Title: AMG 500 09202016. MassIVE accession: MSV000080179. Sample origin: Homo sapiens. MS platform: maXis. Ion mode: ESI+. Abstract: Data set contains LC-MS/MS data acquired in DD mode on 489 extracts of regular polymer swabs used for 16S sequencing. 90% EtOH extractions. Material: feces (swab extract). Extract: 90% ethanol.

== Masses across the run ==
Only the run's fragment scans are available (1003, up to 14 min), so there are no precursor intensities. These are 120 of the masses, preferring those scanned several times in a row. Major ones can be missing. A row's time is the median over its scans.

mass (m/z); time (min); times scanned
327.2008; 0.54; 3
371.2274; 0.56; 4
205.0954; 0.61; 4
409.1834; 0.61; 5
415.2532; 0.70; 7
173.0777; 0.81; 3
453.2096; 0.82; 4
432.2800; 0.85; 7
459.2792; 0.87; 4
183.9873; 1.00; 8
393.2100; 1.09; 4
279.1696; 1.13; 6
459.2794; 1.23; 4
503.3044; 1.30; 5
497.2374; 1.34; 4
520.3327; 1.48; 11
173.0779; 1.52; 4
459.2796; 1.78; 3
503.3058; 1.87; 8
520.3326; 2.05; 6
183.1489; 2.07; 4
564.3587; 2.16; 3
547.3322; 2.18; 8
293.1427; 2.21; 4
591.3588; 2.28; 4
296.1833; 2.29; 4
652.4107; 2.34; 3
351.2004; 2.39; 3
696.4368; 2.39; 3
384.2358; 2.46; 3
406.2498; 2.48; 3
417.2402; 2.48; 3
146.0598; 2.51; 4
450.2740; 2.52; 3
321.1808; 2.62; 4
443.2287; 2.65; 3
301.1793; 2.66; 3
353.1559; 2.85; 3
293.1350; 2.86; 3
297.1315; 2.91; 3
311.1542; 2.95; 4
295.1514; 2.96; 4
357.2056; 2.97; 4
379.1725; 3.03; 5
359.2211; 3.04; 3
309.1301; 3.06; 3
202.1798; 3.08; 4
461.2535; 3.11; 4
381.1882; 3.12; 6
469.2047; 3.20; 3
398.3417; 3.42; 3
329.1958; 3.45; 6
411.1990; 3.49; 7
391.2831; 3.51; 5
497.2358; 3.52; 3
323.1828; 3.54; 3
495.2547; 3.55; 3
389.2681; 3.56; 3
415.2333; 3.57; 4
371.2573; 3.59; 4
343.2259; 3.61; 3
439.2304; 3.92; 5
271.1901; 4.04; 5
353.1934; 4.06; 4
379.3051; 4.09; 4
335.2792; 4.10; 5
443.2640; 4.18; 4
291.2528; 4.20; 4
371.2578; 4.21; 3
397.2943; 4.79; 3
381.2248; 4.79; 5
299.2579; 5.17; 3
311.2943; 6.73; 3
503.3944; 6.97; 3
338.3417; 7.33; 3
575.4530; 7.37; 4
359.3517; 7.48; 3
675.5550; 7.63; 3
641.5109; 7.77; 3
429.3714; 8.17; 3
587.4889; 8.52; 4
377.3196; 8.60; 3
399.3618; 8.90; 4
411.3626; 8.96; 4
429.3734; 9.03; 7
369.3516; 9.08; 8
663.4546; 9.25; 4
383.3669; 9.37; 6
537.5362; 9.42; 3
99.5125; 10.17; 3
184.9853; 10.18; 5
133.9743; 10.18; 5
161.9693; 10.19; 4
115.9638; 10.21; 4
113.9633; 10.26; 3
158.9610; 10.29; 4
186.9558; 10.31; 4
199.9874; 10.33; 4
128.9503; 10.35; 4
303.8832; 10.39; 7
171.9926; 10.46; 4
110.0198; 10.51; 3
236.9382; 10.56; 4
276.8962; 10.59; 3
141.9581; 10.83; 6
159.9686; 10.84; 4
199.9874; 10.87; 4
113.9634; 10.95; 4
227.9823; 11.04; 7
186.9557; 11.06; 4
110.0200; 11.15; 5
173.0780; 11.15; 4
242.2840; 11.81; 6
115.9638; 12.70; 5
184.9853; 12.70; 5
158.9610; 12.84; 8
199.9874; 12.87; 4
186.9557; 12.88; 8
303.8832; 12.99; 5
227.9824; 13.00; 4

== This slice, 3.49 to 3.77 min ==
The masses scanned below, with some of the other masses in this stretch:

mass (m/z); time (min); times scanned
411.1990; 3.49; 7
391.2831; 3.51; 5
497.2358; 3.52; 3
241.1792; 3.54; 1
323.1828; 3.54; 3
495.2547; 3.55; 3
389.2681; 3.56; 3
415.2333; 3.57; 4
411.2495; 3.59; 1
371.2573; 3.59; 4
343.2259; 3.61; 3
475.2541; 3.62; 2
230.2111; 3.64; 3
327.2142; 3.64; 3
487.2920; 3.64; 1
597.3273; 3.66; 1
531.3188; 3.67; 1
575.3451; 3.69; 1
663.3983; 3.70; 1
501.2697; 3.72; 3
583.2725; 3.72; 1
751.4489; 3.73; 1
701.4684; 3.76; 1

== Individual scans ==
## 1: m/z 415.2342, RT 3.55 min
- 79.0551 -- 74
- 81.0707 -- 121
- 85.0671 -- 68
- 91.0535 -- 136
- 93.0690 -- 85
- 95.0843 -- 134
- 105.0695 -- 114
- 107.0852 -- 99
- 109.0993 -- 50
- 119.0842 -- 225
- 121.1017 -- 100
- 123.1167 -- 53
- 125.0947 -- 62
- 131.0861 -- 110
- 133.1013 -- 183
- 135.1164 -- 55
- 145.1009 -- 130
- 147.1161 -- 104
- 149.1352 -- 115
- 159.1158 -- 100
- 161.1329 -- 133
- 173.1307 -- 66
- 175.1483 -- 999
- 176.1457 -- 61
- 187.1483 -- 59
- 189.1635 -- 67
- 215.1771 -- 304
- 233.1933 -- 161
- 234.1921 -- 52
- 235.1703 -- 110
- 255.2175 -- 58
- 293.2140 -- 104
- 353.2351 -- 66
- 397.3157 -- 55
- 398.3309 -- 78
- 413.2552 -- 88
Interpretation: Likely formula C21H34O8 ([M+H]+, ion C21H35O8+). Estimated probability 0.85.
Peak assignments: 79.0551: C6H7+; 81.0707: C6H9+; 91.0535: C7H7+; 93.0690: C7H9+; 95.0843: C7H11+; 105.0695: C8H9+; 107.0852: C8H11+; 121.1017: C9H13+; 123.1167: C9H15+; 131.0861: C10H11+; 133.1013: C10H13+; 135.1164: C10H15+; 145.1009: C11H13+; 147.1161: C11H15+; 159.1158: C12H15+; 161.1329: C12H17+; 175.1483: C13H19+; 187.1483: C14H19+; 189.1635: C14H21+; 235.1703: C15H23O2+ loss of C6H12O6

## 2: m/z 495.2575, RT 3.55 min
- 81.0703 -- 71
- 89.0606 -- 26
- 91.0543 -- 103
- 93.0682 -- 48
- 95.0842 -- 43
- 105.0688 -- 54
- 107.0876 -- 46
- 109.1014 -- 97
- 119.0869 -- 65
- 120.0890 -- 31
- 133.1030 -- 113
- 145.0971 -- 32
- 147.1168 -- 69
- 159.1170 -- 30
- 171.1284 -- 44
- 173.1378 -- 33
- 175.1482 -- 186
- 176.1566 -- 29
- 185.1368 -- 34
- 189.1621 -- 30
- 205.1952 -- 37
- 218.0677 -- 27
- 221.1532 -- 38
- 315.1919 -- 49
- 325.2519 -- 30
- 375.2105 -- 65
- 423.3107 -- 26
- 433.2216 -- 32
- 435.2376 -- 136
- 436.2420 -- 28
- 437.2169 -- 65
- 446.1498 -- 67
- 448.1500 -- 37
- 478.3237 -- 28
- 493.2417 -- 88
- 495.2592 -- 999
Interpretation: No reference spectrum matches. No formula scored well. Neutral losses: C2H4O2 to 435.2376, C6H12O6 to 315.1919. Fragments with one fitting formula: 159.1170 C12H15+, 147.1168 C11H15+, 109.1014 C8H13+, 91.0543 C7H7+, 89.0606 C4H9O2+, 81.0703 C6H9+. Often a marker: 91.0543 (benzyl or tropylium); isomers are possible.

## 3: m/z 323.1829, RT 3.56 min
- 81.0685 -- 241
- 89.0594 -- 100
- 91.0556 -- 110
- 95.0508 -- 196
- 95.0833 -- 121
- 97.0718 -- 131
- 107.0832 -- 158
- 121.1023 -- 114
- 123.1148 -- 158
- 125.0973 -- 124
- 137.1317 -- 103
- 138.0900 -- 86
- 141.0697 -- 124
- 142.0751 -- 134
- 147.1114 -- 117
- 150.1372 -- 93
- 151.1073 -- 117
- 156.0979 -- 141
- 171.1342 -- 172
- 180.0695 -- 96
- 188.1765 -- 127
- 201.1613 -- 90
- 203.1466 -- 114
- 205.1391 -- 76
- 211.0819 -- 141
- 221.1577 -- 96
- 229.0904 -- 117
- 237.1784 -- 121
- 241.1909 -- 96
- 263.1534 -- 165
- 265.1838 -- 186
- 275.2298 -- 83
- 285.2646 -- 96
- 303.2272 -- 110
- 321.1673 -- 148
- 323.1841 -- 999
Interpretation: Tentative composition C16H28NaO5+. This scan alone may not settle the call.

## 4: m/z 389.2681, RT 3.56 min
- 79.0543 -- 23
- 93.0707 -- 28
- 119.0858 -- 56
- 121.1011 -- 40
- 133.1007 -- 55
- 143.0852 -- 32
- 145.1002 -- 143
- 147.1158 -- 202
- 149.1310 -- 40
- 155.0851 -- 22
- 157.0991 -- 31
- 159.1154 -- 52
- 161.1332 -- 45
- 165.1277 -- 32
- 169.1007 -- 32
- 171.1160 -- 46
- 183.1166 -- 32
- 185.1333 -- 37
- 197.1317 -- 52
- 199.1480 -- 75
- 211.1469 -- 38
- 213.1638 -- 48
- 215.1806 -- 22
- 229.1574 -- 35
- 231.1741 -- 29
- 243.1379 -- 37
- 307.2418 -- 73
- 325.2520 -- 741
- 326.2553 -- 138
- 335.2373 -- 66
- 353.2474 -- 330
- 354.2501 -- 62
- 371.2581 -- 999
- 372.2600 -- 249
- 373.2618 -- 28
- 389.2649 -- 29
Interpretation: [M+H]+ of C24H36O4; a weak lead is 3,12-Diketocholanic acid, CC(CCC(=O)O)C1CCC2C3CCC4CC(=O)CCC4(C)C3CC(=O)C12C or something close to it. Estimated probability 0.51. Class: Steroids and steroid derivatives.
Structure candidates for C24H36O4 [M+H]+, most likely first: 3,12-Diketocholanic acid, CC(CCC(=O)O)C1CCC2C3CCC4CC(=O)CCC4(C)C3CC(=O)C12C 0.32; 7,12-Dioxo-5beta-cholan-24-oic acid, CC(CCC(=O)O)C1CCC2C3C(=O)CC4CCCCC4(C)C3CC(=O)C12C 0.05; something else 0.63
Peak assignments: 119.0858: C9H11+; 121.1011: C9H13+; 133.1007: C10H13+; 145.1002: C11H13+; 147.1158: C11H15+; 161.1332: C12H17+; 171.1160: C13H15+; 197.1317: C15H17+ loss of C9H20O4; 199.1480: C15H19+ loss of C9H18O4; 213.1638: C16H21+ loss of C8H16O4; 307.2418: C23H31+; 325.2520: C23H33O+ loss of CH2O2 + H2O; 335.2373: C24H31O+ loss of 3 H2O; 353.2474: C24H33O2+ loss of 2 H2O; 371.2581: C24H35O3+ loss of H2O; 389.2649: C24H37O4+ precursor

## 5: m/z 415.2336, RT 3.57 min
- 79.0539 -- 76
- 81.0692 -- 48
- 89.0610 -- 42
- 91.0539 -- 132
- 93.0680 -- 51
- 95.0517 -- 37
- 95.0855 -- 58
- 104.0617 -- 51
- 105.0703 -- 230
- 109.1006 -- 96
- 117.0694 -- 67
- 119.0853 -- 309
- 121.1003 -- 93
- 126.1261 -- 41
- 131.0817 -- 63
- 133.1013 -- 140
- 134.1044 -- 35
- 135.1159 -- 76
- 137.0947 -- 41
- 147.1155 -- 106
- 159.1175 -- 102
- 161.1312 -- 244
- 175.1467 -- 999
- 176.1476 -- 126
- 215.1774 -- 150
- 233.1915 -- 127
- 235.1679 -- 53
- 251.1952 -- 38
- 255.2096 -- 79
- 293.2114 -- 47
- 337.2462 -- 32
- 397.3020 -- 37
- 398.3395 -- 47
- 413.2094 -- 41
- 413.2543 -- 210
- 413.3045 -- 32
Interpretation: Likely formula C21H34O8 ([M+H]+, ion C21H35O8+).

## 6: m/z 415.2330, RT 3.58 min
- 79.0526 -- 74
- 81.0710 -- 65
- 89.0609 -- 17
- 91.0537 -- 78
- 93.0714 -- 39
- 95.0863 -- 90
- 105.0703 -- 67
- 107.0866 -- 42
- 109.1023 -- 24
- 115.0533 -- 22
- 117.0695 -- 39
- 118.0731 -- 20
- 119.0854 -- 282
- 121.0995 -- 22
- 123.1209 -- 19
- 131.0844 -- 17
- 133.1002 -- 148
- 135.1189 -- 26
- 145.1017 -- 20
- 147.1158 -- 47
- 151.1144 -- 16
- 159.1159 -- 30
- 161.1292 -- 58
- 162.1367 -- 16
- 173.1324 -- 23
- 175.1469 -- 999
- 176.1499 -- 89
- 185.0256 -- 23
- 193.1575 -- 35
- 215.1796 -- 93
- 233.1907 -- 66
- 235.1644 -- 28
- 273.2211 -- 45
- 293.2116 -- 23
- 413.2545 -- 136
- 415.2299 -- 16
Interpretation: Likely formula C21H34O8 ([M+H]+, ion C21H35O8+). Estimated probability 0.88.
Structure candidates for C21H34O8 [M+H]+, most likely first: CC(=O)OC(C)C=CC1=C(C)CC(OC2OC(CO)C(O)C(O)C2O)CC1(C)C (in silico) 0.11; something else 0.89
Peak assignments: 91.0537: C7H7+; 95.0863: C7H11+; 105.0703: C8H9+; 119.0854: C9H11+; 133.1002: C10H13+; 147.1158: C11H15+; 175.1469: C13H19+; 215.1796: C16H23+; 233.1907: C16H25O+ loss of C5H10O7; 273.2211: C19H29O+ loss of C2H6O7; 415.2299: C21H35O8+ precursor

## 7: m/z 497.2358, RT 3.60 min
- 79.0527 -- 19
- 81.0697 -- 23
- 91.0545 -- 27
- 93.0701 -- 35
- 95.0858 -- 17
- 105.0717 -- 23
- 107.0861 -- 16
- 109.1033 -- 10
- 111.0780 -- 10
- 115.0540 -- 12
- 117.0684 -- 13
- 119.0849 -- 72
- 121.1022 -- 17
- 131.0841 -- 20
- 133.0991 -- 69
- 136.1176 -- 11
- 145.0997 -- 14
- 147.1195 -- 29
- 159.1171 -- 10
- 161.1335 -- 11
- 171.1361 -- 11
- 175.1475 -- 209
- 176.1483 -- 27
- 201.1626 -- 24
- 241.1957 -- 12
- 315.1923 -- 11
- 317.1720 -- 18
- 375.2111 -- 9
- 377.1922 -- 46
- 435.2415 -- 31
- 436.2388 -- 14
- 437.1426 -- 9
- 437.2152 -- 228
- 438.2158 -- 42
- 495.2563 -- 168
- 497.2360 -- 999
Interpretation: Tentative composition C23H38NaO10+. Estimated probability 0.68.
Peak assignments: 81.0697: C6H9+; 91.0545: C7H7+; 93.0701: C7H9+; 95.0858: C7H11+; 107.0861: C8H11+; 111.0780: C5H12NaO+; 115.0540: C9H7+; 119.0849: C9H11+; 159.1171: C12H15+; 175.1475: C13H19+; 201.1626: C15H21+; 241.1957: C18H25+; 315.1923: C18H28NaO3+ loss of C5H10O7; 317.1720: C17H26NaO4+ loss of C6H12O6; 377.1922: C19H30NaO6+ loss of C4H8O4; 497.2360: C23H38NaO10+ precursor

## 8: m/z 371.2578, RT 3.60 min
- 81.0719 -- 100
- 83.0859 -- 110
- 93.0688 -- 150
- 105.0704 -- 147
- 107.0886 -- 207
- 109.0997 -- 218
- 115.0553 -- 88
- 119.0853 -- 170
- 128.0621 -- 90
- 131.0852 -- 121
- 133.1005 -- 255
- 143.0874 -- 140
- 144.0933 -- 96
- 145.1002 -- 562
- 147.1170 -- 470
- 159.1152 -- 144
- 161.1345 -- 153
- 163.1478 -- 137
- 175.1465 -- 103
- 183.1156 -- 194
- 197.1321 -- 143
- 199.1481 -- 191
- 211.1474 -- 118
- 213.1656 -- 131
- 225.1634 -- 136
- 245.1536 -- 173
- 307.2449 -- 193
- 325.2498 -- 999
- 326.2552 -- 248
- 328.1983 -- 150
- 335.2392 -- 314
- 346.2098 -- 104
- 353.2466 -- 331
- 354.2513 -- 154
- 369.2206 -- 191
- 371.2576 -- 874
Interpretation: Comes out with scan 4, and the two masses fit one molecule, C24H36O4, as [M+H]+ there and [M+H-H2O]+ here. The ion is then C24H35O3+.

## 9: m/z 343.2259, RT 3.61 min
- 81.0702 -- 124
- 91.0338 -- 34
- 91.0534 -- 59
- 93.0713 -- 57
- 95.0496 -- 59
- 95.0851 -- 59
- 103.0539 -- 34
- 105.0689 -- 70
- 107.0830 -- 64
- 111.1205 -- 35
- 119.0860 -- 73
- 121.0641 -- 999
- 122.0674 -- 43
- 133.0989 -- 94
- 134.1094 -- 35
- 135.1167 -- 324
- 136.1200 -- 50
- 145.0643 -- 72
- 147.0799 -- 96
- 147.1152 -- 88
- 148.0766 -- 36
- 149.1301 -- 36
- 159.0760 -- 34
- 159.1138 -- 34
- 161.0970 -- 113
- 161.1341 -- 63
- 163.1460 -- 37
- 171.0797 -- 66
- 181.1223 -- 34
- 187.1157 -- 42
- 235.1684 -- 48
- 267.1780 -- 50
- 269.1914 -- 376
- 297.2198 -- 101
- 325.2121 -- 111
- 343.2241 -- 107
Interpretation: Likely formula C22H30O3 ([M+H]+, ion C22H31O3+). Estimated probability 0.94. Class: Steroids and steroid derivatives.
Structure candidates for C22H30O3 [M+H]+, most likely first: 3-oxo-23,24-bisnorchola-1,4-dien-22-oate, CC(C(=O)O)C1CCC2C3CCC4=CC(=O)C=CC4(C)C3CCC12C 0.34; something else 0.66
Peak assignments: 81.0702: C6H9+; 91.0534: C7H7+; 95.0496: C6H7O+; 95.0851: C7H11+; 105.0689: C8H9+; 119.0860: C9H11+; 121.0641: C8H9O+; 135.1167: C10H15+; 145.0643: C10H9O+ loss of C12H22O2; 147.0799: C10H11O+ loss of C12H20O2; 171.0797: C12H11O+ loss of C10H20O2; 235.1684: C15H23O2+ loss of C7H8O; 297.2198: C21H29O+ loss of CH2O2

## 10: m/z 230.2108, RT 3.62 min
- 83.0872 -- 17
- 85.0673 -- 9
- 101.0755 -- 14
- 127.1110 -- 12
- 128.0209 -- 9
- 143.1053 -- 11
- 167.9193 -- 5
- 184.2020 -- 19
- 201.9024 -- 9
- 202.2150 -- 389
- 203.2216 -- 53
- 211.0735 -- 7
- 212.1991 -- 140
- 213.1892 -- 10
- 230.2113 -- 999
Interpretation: Likely formula C13H27NO2 ([M+H]+, ion C13H28NO2+). This scan alone may not settle the call. Estimated probability 0.78.
Structure candidates for C13H27NO2 [M+H]+, most likely first: CCCCCCCNCCCCCC(=O)O 0.13; something else 0.87
Peak assignments: 202.2150: C12H28NO+ loss of CO; 230.2113: C13H28NO2+ precursor

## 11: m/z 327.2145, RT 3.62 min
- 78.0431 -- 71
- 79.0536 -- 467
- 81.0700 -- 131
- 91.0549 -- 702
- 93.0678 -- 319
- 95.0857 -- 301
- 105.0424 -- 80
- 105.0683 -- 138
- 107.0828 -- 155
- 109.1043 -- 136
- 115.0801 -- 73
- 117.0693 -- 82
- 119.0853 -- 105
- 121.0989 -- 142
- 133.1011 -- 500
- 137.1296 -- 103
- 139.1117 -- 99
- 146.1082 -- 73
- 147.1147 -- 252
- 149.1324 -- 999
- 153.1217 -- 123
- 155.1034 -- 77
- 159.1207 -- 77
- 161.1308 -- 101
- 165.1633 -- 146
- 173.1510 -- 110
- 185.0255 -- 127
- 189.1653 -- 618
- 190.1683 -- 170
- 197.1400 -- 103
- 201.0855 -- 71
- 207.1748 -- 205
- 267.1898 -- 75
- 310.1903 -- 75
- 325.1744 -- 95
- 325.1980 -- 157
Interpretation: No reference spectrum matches. No formula scored well. Fragments with one fitting formula: 165.1633 C12H21+, 149.1324 C11H17+, 133.1011 C10H13+, 119.0853 C9H11+, 117.0693 C9H9+, 95.0857 C7H11+, 91.0549 C7H7+, 81.0700 C6H9+, 79.0536 C6H7+. Often a marker: 91.0549 (benzyl or tropylium); isomers are possible.

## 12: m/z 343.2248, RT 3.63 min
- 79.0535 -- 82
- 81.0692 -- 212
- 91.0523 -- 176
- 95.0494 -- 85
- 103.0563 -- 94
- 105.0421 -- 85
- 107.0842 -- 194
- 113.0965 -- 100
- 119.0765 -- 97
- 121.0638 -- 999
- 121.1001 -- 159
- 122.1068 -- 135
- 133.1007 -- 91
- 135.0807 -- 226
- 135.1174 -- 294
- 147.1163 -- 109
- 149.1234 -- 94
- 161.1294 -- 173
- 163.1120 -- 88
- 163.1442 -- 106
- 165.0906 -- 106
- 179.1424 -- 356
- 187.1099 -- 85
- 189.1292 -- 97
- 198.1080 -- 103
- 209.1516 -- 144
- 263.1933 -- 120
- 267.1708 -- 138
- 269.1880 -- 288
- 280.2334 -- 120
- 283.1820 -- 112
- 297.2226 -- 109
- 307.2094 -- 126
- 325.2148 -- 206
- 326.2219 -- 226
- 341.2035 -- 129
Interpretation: Likely formula C22H30O3 ([M+H]+, ion C22H31O3+). Estimated probability 0.81.
Structure candidates for C22H30O3 [M+H]+, most likely first: 3-oxo-23,24-bisnorchola-1,4-dien-22-oate, CC(C(=O)O)C1CCC2C3CCC4=CC(=O)C=CC4(C)C3CCC12C 0.14; CCC(=O)OC1CC2C3CCC4=CC(=O)C=CC4(C)C3CCC2(C)C1 0.14; CC(=O)OC1CCC2C3CCC4=CC(=O)C=C(C)C4(C)C3CCC12C 0.05; boldenone propionate, CCC(=O)OC1CCC2C3CCC4=CC(=O)C=CC4(C)C3CCC12C 0.05; CC(=O)COC1CCC2C3CCC4=CC(=O)C=CC4(C)C3CCC12C 0.04; something else 0.58
Peak assignments: 79.0535: C6H7+; 81.0692: C6H9+; 95.0494: C6H7O+; 113.0965: C7H13O+; 121.0638: C8H9O+; 121.1001: C9H13+; 133.1007: C10H13+; 135.0807: C9H11O+; 135.1174: C10H15+; 147.1163: C11H15+ loss of C11H16O3; 163.1120: C11H15O+ loss of C11H16O2; 165.0906: C10H13O2+ loss of C12H18O; 179.1424: C12H19O+ loss of C10H12O2; 269.1880: C19H25O+ loss of C3H6O2; 297.2226: C21H29O+ loss of CH2O2; 325.2148: C22H29O2+ loss of H2O; 326.2219: C22H30O2+•

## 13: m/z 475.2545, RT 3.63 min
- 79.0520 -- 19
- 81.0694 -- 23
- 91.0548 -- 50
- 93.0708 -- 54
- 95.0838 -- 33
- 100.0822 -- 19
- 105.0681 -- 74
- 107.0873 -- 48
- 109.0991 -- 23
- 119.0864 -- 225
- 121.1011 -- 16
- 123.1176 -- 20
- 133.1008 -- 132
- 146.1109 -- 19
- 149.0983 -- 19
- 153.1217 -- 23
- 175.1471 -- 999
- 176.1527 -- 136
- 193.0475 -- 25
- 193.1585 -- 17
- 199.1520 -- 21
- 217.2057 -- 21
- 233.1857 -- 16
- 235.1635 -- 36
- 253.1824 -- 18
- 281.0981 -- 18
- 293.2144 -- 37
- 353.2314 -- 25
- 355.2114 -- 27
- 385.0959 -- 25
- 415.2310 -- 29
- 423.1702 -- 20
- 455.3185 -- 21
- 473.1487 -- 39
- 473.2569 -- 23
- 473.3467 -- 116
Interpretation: Tentative composition C23H39O10+. This scan alone may not settle the call. Estimated probability 0.68.
Peak assignments: 91.0548: C7H7+; 93.0708: C7H9+; 133.1008: C10H13+; 175.1471: C13H19+

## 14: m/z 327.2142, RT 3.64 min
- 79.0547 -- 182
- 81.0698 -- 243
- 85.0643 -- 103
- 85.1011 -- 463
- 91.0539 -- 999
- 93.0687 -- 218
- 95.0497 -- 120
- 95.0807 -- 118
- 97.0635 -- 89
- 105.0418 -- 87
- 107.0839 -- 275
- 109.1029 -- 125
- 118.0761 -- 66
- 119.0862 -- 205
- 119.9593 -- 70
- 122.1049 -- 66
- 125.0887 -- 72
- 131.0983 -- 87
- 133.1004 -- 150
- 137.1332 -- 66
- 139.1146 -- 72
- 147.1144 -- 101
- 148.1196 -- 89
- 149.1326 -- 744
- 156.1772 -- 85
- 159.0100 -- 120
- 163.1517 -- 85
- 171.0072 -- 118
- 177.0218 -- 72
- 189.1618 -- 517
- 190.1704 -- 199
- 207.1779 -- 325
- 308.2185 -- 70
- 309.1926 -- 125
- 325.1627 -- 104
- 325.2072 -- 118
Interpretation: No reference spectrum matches. No formula scored well. Fragments with one fitting formula: 149.1326 C11H17+, 137.1332 C10H17+, 133.1004 C10H13+, 119.0862 C9H11+, 95.0497 C6H7O+, 91.0539 C7H7+, 85.1011 C6H13+, 81.0698 C6H9+, 79.0547 C6H7+. Often a marker: 91.0539 (benzyl or tropylium); isomers are possible.

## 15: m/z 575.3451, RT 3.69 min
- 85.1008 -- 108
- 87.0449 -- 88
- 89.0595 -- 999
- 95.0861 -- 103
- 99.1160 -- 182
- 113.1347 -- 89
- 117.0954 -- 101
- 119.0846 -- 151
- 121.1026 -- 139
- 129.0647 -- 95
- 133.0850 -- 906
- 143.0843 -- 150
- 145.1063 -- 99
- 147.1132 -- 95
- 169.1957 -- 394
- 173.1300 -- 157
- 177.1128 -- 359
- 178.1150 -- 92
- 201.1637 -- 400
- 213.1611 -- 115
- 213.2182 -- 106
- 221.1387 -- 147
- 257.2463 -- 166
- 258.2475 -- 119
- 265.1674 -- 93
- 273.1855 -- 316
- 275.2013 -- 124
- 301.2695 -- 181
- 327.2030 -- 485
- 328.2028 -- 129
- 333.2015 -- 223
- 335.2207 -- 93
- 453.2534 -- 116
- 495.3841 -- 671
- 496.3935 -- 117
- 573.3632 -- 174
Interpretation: [M+H]+ of C26H54O11S; a weak lead is CCCCCCCCCCCCOCCOCCOCCOCCOCCOCCOCCOS(=O)(=O)O or something close to it. Estimated probability 0.65.
Peak assignments: 85.1008: C6H13+; 87.0449: C4H7O2+; 89.0595: C4H9O2+; 95.0861: C7H11+; 99.1160: C7H15+; 119.0846: C9H11+; 133.0850: C6H13O3+; 143.0843: C11H11+; 169.1957: C12H25+; 177.1128: C8H17O4+; 201.1637: C15H21+; 221.1387: C10H21O5+; 257.2463: C16H33O2+; 273.1855: C18H25O2+; 275.2013: C18H27O2+; 327.2030: C14H31O8+

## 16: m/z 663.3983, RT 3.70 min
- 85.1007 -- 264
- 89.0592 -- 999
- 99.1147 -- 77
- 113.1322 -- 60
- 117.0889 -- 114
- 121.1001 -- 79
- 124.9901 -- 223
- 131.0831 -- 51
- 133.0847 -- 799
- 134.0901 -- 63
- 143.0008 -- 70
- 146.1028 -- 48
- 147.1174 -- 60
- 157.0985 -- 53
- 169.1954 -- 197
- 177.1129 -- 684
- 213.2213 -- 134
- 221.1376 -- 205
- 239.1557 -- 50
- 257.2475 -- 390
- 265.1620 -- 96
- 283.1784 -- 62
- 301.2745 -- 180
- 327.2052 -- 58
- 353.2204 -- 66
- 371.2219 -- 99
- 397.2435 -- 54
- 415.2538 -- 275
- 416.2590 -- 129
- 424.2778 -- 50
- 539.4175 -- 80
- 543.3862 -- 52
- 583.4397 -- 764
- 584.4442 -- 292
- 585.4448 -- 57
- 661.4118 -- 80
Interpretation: Likely formula C30H62O13S ([M+H]+, ion C30H63O13S+). Estimated probability 0.83. Class: Organic sulfuric acids and derivatives.
Structure candidates for C30H62O13S [M+H]+, most likely first: CCCCCCCCCCCCOCCOCCOCCOCCOCCOCCOCCOCCOCCOS(=O)(=O)O 0.44; something else 0.56
Peak assignments: 85.1007: C6H13+; 89.0592: C4H9O2+; 113.1322: C8H17+; 121.1001: C9H13+; 124.9901: C2H5O4S+; 133.0847: C6H13O3+; 143.0008: C2H7O5S+; 147.1174: C11H15+; 169.1954: C12H25+; 177.1129: C8H17O4+; 213.2213: C14H29O+; 221.1376: C10H21O5+; 257.2475: C16H33O2+; 265.1620: C16H25OS+; 301.2745: C18H37O3+; 397.2435: C18H37O9+; 415.2538: C18H39O10+; 539.4175: C28H59O9+ loss of C2H4O4S; 583.4397: C30H63O10+ loss of SO3

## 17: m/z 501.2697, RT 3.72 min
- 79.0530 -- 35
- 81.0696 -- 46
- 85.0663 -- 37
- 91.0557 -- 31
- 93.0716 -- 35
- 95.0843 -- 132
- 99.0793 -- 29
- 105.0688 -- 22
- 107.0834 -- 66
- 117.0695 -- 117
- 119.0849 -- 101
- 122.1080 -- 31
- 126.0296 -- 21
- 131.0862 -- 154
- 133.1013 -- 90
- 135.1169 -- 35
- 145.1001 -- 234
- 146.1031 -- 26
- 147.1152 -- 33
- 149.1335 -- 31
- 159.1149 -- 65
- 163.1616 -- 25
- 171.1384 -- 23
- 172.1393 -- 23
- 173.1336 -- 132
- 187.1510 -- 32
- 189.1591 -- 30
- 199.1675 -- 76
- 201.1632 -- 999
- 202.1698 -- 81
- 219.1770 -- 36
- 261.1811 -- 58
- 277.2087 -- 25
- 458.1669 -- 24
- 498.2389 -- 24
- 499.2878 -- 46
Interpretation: Likely formula C25H40O10 ([M+H]+, ion C25H41O10+). Estimated probability 0.79.
Peak assignments: 81.0696: C6H9+; 95.0843: C7H11+; 117.0695: C9H9+; 119.0849: C9H11+; 131.0862: C10H11+; 133.1013: C10H13+; 145.1001: C11H13+; 201.1632: C15H21+

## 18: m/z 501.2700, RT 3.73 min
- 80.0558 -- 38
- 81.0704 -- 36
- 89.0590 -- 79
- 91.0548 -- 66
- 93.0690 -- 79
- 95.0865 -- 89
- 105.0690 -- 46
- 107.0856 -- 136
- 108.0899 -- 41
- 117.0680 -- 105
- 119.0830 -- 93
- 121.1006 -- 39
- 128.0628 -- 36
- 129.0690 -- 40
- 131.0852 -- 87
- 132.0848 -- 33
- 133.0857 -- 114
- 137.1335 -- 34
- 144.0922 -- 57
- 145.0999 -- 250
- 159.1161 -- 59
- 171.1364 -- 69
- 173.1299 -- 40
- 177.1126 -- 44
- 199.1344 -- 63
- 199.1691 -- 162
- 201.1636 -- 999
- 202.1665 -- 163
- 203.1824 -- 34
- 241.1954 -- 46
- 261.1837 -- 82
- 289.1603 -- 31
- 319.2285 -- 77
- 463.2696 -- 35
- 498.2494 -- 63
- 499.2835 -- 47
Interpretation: Likely formula C25H40O10 ([M+H]+, ion C25H41O10+). Estimated probability 0.77.
Peak assignments: 89.0590: C4H9O2+; 91.0548: C7H7+; 93.0690: C7H9+; 105.0690: C8H9+; 107.0856: C8H11+; 131.0852: C10H11+; 133.0857: C6H13O3+; 145.0999: C11H13+; 159.1161: C12H15+; 177.1126: C8H17O4+; 199.1691: C12H23O2+; 201.1636: C15H21+; 241.1954: C18H25+; 261.1837: C17H25O2+

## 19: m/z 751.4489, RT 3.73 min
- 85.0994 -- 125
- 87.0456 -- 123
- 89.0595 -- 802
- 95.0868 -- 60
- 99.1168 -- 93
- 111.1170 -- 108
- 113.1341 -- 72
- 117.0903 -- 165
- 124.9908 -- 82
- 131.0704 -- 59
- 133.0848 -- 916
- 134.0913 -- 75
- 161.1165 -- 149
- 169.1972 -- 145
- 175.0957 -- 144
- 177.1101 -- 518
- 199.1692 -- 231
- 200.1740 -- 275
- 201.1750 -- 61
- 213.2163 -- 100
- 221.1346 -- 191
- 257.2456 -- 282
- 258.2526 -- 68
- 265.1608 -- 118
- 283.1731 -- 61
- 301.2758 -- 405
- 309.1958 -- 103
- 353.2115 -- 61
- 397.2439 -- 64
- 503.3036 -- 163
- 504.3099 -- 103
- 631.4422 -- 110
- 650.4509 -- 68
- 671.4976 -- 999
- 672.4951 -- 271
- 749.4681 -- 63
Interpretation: Tentative composition C34H71O15S+. Estimated probability 0.70.
Peak assignments: 89.0595: C4H9O2+; 99.1168: C7H15+; 111.1170: C8H15+; 117.0903: C6H13O2+; 124.9908: C2H5O4S+; 131.0704: C6H11O3+; 133.0848: C6H13O3+; 161.1165: C8H17O3+; 175.0957: C8H15O4+; 199.1692: C12H23O2+; 221.1346: C14H21S+; 257.2456: C16H33O2+; 265.1608: C16H25OS+; 353.2115: C23H29O3+; 397.2439: C18H37O9+; 503.3036: C22H47O12+; 671.4976: C34H71O12+ loss of SO3

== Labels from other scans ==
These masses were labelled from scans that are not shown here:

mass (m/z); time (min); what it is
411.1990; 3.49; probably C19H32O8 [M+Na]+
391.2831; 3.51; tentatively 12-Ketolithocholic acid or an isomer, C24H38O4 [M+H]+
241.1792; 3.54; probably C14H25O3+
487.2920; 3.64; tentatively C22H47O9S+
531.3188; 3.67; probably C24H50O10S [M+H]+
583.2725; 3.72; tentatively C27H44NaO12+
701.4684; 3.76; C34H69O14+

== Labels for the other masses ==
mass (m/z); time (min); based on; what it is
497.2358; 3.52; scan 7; tentatively C23H38NaO10+
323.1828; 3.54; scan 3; tentatively C16H28NaO5+
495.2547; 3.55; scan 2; unassigned
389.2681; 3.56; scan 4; tentatively 3,12-Diketocholanic acid or an isomer, C24H36O4 [M+H]+
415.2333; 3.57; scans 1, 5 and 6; probably C21H34O8 [M+H]+
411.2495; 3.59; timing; probably [M+Na]+ of the molecule that gives 389.2681 (tentatively 3,12-Diketocholanic acid or an isomer)
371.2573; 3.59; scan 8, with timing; probably [M+H-H2O]+ of the molecule that gives 389.2681 (tentatively 3,12-Diketocholanic acid or an isomer)
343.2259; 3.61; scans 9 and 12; probably C22H30O3 [M+H]+
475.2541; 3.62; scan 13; tentatively C23H39O10+
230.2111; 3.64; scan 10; probably C13H27NO2 [M+H]+
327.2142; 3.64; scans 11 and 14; unassigned
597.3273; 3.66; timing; probably [M+Na]+ of the molecule that gives 575.3451 (tentatively CCCCCCCCCCCCOCCOCCOCCOCCOCCOCCOCCOS(=O)(=O)O or an isomer), usually a lab contaminant
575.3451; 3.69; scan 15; tentatively CCCCCCCCCCCCOCCOCCOCCOCCOCCOCCOCCOS(=O)(=O)O or an isomer, C26H54O11S [M+H]+, usually a lab contaminant
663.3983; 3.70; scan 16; probably C30H62O13S [M+H]+
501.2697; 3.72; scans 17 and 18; probably C25H40O10 [M+H]+
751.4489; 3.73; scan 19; tentatively C34H71O15S+

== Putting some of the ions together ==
- At 3.56 min, 3 masses probably come from one molecule, tentatively 3,12-Diketocholanic acid or an isomer (C24H36O4): 389.2681 [M+H]+, 411.2495 [M+Na]+ and 371.2573 [M+H-H2O]+.
- At 3.69 min, 2 masses probably come from one molecule, tentatively CCCCCCCCCCCCOCCOCCOCCOCCOCCOCCOCCOS(=O)(=O)O or an isomer (C26H54O11S), usually a lab contaminant: 575.3451 [M+H]+ and 597.3273 [M+Na]+.